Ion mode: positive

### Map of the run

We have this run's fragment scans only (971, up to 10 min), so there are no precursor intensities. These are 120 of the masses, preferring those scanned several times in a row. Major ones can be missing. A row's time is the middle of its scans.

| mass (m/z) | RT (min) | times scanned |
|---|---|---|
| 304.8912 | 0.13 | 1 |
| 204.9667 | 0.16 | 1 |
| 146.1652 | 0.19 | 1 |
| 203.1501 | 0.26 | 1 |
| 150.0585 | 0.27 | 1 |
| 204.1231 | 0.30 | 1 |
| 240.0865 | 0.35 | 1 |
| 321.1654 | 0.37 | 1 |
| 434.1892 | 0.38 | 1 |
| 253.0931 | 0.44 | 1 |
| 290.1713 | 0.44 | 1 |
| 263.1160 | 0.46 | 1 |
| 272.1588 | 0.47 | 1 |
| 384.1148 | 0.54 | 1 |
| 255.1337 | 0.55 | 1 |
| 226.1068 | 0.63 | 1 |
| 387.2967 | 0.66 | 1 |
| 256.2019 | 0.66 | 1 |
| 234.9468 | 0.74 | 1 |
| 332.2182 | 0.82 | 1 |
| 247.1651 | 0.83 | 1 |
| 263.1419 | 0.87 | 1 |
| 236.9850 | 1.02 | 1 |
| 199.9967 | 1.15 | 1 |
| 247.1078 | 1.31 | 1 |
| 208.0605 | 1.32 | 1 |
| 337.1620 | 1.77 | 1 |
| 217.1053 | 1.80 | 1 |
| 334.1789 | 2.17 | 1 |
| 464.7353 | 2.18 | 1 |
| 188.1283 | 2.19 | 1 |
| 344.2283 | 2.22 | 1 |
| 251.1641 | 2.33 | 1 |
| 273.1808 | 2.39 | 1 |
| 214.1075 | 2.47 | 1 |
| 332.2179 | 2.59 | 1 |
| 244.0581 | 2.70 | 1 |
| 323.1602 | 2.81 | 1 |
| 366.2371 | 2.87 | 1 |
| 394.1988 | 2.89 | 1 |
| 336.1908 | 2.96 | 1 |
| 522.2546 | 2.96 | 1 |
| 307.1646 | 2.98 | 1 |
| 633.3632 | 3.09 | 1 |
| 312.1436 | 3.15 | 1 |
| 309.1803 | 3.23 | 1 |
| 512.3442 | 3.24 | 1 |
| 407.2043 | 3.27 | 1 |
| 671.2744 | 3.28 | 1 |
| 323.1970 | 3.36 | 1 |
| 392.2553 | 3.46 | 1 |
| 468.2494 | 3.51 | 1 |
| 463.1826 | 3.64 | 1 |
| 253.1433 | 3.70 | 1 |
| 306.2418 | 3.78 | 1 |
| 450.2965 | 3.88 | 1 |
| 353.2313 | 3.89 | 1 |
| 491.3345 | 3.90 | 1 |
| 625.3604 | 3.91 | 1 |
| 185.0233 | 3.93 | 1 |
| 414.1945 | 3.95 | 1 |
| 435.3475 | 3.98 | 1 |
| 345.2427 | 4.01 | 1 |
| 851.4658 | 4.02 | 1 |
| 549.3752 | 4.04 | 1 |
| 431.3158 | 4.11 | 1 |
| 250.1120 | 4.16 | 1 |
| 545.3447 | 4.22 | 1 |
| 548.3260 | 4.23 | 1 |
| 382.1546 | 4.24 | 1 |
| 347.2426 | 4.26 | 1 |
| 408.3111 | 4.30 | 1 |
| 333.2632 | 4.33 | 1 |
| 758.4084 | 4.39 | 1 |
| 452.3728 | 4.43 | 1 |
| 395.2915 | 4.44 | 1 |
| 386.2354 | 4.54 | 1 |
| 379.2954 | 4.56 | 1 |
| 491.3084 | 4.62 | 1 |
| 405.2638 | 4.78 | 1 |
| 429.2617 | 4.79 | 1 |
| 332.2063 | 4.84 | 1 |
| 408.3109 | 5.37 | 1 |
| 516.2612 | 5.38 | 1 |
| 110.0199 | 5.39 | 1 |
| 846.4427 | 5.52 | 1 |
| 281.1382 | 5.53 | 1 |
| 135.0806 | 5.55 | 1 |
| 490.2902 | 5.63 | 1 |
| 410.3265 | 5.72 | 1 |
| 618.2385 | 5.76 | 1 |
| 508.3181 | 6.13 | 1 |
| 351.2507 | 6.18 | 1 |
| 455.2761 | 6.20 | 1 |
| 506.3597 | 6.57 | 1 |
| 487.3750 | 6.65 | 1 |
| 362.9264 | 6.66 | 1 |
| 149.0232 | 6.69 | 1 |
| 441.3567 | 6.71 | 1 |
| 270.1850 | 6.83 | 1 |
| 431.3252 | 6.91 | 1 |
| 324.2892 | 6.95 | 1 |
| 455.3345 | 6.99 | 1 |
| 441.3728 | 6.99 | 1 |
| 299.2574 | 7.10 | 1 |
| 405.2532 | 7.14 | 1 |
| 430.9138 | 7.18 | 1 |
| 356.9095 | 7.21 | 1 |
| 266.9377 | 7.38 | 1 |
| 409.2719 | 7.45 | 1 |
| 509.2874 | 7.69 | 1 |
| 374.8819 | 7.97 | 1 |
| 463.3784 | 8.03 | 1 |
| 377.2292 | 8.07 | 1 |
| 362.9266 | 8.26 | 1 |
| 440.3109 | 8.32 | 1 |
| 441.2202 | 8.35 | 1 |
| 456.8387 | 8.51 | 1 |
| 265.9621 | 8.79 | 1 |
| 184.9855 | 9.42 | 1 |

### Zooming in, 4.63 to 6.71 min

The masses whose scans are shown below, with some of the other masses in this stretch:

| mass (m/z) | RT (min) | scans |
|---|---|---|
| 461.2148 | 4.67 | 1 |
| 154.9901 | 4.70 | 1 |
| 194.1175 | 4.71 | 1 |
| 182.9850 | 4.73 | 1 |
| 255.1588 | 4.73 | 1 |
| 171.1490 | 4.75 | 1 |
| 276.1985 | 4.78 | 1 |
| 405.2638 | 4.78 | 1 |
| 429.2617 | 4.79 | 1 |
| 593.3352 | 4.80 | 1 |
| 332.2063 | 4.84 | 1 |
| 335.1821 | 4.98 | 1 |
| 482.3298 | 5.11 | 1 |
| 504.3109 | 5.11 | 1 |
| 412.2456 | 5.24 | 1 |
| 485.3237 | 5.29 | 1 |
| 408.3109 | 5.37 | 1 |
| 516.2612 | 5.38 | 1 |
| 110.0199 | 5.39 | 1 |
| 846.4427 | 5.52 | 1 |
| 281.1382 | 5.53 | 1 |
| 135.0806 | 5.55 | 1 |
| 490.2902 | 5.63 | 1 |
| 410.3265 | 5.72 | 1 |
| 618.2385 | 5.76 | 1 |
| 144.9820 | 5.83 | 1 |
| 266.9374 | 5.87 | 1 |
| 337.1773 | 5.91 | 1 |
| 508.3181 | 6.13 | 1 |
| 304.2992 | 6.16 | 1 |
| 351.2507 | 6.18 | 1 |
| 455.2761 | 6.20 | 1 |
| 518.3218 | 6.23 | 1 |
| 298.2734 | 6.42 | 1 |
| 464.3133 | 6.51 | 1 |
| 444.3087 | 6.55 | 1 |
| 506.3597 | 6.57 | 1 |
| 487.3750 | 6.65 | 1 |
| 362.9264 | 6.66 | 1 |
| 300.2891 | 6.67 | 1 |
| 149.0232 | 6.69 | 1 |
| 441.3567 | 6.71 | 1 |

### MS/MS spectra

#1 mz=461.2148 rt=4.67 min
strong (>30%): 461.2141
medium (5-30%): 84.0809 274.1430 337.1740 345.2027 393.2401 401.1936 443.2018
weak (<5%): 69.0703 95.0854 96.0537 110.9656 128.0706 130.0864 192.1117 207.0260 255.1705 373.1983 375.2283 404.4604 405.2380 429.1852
Precursor loses C2H4O2 to 401.1936. Fragments with one fitting formula: 130.0864 C6H12NO2+, 128.0706 C6H10NO2+, 95.0854 C7H11+, 84.0809 C5H10N+, 69.0703 C5H9+. Often a marker: 84.0809 (lysine or pipecolate immonium); isomers are possible. No confident formula. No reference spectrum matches.

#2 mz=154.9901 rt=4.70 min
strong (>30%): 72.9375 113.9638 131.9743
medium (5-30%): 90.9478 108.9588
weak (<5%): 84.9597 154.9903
Likely inorganic or metal-containing ion. Estimated probability 0.80.

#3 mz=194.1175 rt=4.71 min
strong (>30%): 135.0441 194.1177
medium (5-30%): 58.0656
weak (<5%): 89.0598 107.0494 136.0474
Tentatively (4-carboxyphenyl)methyl-trimethylazanium, C[N+](C)(C)Cc1ccc(C(=O)O)cc1 (C11H16NO2, [M]+). Estimated probability 0.58.
Annotated peaks: 194.1177 = C11H16NO2+ precursor; 135.0441 = C8H7O2+ (loss of C3H9N); 107.0494 = C7H7O+ (loss of C4H9NO); 58.0656 = C3H8N+
Chance of each structure for C11H16NO2 [M]+: (4-carboxyphenyl)methyl-trimethylazanium, C[N+](C)(C)Cc1ccc(C(=O)O)cc1 0.58; (3-carboxyphenyl)methyl-trimethylazanium, C[N+](C)(C)Cc1cccc(C(=O)O)c1 0.06; something else 0.36

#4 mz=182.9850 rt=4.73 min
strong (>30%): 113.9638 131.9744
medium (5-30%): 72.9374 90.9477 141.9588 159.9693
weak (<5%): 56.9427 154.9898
Likely inorganic or metal-containing ion. Estimated probability 0.80.

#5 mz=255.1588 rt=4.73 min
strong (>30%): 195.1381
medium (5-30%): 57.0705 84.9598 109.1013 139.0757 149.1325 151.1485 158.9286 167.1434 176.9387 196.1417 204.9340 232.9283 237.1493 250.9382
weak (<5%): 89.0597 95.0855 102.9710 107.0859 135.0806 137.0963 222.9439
C14H23O4+; most likely C14H22O4 as [M+H]+. No structure assigned. Estimated probability 0.89.
Annotated peaks: 237.1493 = C14H21O3+ (loss of H2O); 195.1381 = C12H19O2+ (loss of C2H4O2); 167.1434 = C11H19O+ (loss of C3H4O3); 151.1485 = C11H19+; 149.1325 = C11H17+; 139.0757 = C8H11O2+; 135.0806 = C9H11O+; 109.1013 = C8H13+; 57.0705 = C4H9+

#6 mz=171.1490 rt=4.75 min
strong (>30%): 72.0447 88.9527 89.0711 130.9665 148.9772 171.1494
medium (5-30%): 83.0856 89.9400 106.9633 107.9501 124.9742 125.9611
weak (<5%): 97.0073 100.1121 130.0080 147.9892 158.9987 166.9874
Ion formula C9H19N2O+; adduct and structure open. A better scan would help confirm this. Much of the strong signal is not assigned to this ion.

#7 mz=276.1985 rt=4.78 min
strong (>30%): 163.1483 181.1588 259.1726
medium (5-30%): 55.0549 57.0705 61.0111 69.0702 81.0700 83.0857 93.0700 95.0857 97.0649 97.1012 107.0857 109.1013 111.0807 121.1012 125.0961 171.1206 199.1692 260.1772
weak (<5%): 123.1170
Precursor loses NH3 to 259.1726. Tentative formulas, best first: C14H30NO2S+ 0.70. If right, neutral C14H29NO2S, [M+H]+. If C14H30NO2S+: fragment formulas: 259.1726 C14H27O2S+, 199.1692 C12H23O2+, 181.1588 C12H21O+, 171.1206 C10H19S+, 163.1483 C12H19+, 125.0961 C8H13O+, 121.1012 C9H13+, 111.0807 C7H11O+, 109.1013 C8H13+, 107.0857 C8H11+, 97.1012 C7H13+, 97.0649 C6H9O+, 95.0857 C7H11+, 93.0700 C7H9+, 83.0857 C6H11+, 81.0700 C6H9+, 69.0702 C5H9+, 61.0111 C2H5S+, 57.0705 C4H9+, 55.0549 C4H7+. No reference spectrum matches.

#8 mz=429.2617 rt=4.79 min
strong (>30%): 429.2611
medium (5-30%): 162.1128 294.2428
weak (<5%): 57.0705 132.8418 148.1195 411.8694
Best ion formula, uncertain: C24H38NaO5+. A better scan would help confirm this.

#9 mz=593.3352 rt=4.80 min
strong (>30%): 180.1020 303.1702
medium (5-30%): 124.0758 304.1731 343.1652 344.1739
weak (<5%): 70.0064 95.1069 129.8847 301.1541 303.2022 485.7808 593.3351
Tentatively Urobilinogen, CCC1=C(C)C(Cc2[nH]c(Cc3[nH]c(CC4NC(=O)C(C)=C4CC)c(C)c3CCC(=O)O)c(CCC(=O)O)c2C)NC1=O (C33H44N4O6, [M+H]+). Estimated probability 0.69. Class: Tetrapyrroles and derivatives.
Annotated peaks: 593.3351 = C33H45N4O6+ precursor; 344.1739 = C19H24N2O4+•; 343.1652 = C19H23N2O4+; 303.1702 = C17H23N2O3+; 180.1020 = C10H14NO2+; 124.0758 = C7H10NO+
Chance of each structure for C33H44N4O6 [M+H]+: Urobilinogen, CCC1=C(C)C(Cc2[nH]c(Cc3[nH]c(CC4NC(=O)C(C)=C4CC)c(C)c3CCC(=O)O)c(CCC(=O)O)c2C)NC1=O 0.69; CCC1=C(C)C(Cc2[nH]c(Cc3[nH]c(CC4NC(=O)C(CC)=C4C)c(C)c3CCC(=O)O)c(CCC(=O)O)c2C)NC1=O 0.06; something else 0.25

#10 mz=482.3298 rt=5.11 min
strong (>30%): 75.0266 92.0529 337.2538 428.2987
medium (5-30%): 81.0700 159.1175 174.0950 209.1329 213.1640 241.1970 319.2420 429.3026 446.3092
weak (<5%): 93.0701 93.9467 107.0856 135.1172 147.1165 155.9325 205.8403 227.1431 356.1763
Tentatively CSCCNC(=O)CCC(C)C1CCC2C3C(O)CC4CC(O)CCC4(C)C3CC(O)C12C (C27H47NO4S, [M+H]+). Estimated probability 0.52.
Annotated peaks: 446.3092 = C27H44NO2S+ (loss of 2 H2O); 428.2987 = C27H42NOS+ (loss of 3 H2O); 337.2538 = C24H33O+; 319.2420 = C24H31+; 227.1431 = C16H19O+; 213.1640 = C16H21+; 209.1329 = C16H17+; 174.0950 = C8H16NOS+; 159.1175 = C12H15+; 92.0529 = C3H10NS+; 81.0700 = C6H9+; 75.0266 = C3H7S+
Chance of each structure for C27H47NO4S [M+H]+: CSCCNC(=O)CCC(C)C1CCC2C3C(O)CC4CC(O)CCC4(C)C3CC(O)C12C 0.52; CSCCNC(=O)CCC(C)C1CCC2C3C(O)C(O)C4CC(O)CCC4(C)C3CCC12C 0.23; something else 0.25

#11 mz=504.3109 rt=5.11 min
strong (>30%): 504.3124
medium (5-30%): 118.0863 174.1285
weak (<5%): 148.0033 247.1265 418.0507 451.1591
Appears at about the same time as scan 10, and the two masses fit one molecule, C27H47NO4S, as [M+H]+ there and [M+Na]+ here. That would make the ion C27H47NNaO4S+.
Annotated peaks: 504.3124 = C27H47NNaO4S+ precursor; 174.1285 = C12H16N+; 118.0863 = C5H12NO2+

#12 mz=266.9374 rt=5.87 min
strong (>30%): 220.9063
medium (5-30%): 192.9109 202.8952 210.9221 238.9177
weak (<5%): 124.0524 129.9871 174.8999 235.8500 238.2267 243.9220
Likely inorganic or metal-containing ion. Estimated probability 0.80.

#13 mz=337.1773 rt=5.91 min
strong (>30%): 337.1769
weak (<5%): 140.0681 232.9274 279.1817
Ion formula C20H26NaO3+; adduct and structure open. This ion alone may not settle the call.

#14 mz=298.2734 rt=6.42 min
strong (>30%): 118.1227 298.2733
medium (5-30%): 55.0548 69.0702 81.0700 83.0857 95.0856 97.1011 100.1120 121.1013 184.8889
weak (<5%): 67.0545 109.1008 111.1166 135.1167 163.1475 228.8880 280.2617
Best ion formula, uncertain: C18H36NO2+. Estimated probability 0.53.
Annotated peaks: 298.2733 = C18H36NO2+ precursor; 163.1475 = C12H19+; 121.1013 = C9H13+; 118.1227 = C6H16NO+; 100.1120 = C6H14N+; 97.1011 = C7H13+; 95.0856 = C7H11+; 83.0857 = C6H11+; 81.0700 = C6H9+; 69.0702 = C5H9+; 55.0548 = C4H7+

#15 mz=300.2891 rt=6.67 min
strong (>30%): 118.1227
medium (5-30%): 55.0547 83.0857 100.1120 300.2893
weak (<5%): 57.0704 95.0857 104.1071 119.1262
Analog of Lauric isopropanolamide (CCCCCCCCCCCC(=O)NCC(C)O); mass difference +42.0470, +C3H6. That gives C18H37NO2 ([M+H]+). Suggests C3H6 more (longer chain). Treat the relationship as a lead only.
Annotated peaks: 300.2893 = C18H38NO2+ precursor; 118.1227 = C6H16NO+; 100.1120 = C6H14N+; 95.0857 = C7H11+; 83.0857 = C6H11+; 57.0704 = C4H9+

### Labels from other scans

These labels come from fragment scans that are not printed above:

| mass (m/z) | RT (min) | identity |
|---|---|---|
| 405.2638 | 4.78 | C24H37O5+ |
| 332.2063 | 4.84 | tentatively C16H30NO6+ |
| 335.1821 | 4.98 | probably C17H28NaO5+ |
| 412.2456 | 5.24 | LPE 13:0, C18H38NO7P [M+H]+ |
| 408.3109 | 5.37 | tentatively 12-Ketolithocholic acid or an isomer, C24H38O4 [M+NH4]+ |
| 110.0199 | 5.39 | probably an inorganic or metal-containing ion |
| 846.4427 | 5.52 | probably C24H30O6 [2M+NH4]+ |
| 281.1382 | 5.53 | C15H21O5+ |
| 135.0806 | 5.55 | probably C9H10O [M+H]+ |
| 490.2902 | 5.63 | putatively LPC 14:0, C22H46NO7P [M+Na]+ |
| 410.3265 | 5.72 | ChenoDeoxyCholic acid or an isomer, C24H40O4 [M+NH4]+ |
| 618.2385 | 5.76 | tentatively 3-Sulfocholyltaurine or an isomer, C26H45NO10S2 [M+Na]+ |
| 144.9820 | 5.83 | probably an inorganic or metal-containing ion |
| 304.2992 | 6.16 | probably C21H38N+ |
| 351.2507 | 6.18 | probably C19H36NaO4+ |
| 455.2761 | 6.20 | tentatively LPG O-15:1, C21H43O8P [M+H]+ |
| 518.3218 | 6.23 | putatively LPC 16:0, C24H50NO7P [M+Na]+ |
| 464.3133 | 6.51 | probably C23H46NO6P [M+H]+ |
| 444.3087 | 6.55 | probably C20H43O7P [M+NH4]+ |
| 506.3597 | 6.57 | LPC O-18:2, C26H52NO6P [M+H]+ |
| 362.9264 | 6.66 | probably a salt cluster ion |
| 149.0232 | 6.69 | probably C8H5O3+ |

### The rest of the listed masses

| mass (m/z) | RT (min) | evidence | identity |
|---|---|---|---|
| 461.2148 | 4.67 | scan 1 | unknown |
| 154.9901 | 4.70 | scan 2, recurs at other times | probably an inorganic or metal-containing ion (perhaps background, or a peak's tail) |
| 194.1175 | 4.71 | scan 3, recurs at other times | tentatively (4-carboxyphenyl)methyl-trimethylazanium, C11H16NO2 [M]+, usually a lab contaminant (perhaps background, or a peak's tail) |
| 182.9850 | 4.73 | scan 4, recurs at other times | probably an inorganic or metal-containing ion (perhaps background, or a peak's tail) |
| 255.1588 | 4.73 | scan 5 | probably C14H22O4 [M+H]+ |
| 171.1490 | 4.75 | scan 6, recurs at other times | probably C9H19N2O+ (the spectrum may be mixed) (perhaps background, or a peak's tail) |
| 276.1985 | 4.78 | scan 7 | unknown |
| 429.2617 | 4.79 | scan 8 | tentatively C24H38NaO5+ |
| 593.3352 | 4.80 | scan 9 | tentatively Urobilinogen, C33H44N4O6 [M+H]+ |
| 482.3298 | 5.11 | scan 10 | tentatively CSCCNC(=O)CCC(C)C1CCC2C3C(O)CC4CC(O)CCC4(C)C3CC(O)C12C, C27H47NO4S [M+H]+ |
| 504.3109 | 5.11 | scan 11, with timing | probably [M+Na]+ of the molecule that gives 482.3298 (C27H47NO4S) |
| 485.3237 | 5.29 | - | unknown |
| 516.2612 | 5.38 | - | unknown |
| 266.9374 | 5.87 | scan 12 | probably an inorganic or metal-containing ion |
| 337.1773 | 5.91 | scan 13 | probably C20H26NaO3+ |
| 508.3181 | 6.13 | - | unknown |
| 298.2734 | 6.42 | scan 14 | tentatively C18H36NO2+ |
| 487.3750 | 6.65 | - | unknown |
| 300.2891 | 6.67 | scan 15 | probably C18H37NO2 [M+H]+ |
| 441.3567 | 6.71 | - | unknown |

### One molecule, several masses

- At 5.11 min, 2 masses probably come from one molecule, tentatively CSCCNC(=O)CCC(C)C1CCC2C3C(O)CC4CC(O)CCC4(C)C3CC(O)C12C (C27H47NO4S): 482.3298 [M+H]+ and 504.3109 [M+Na]+.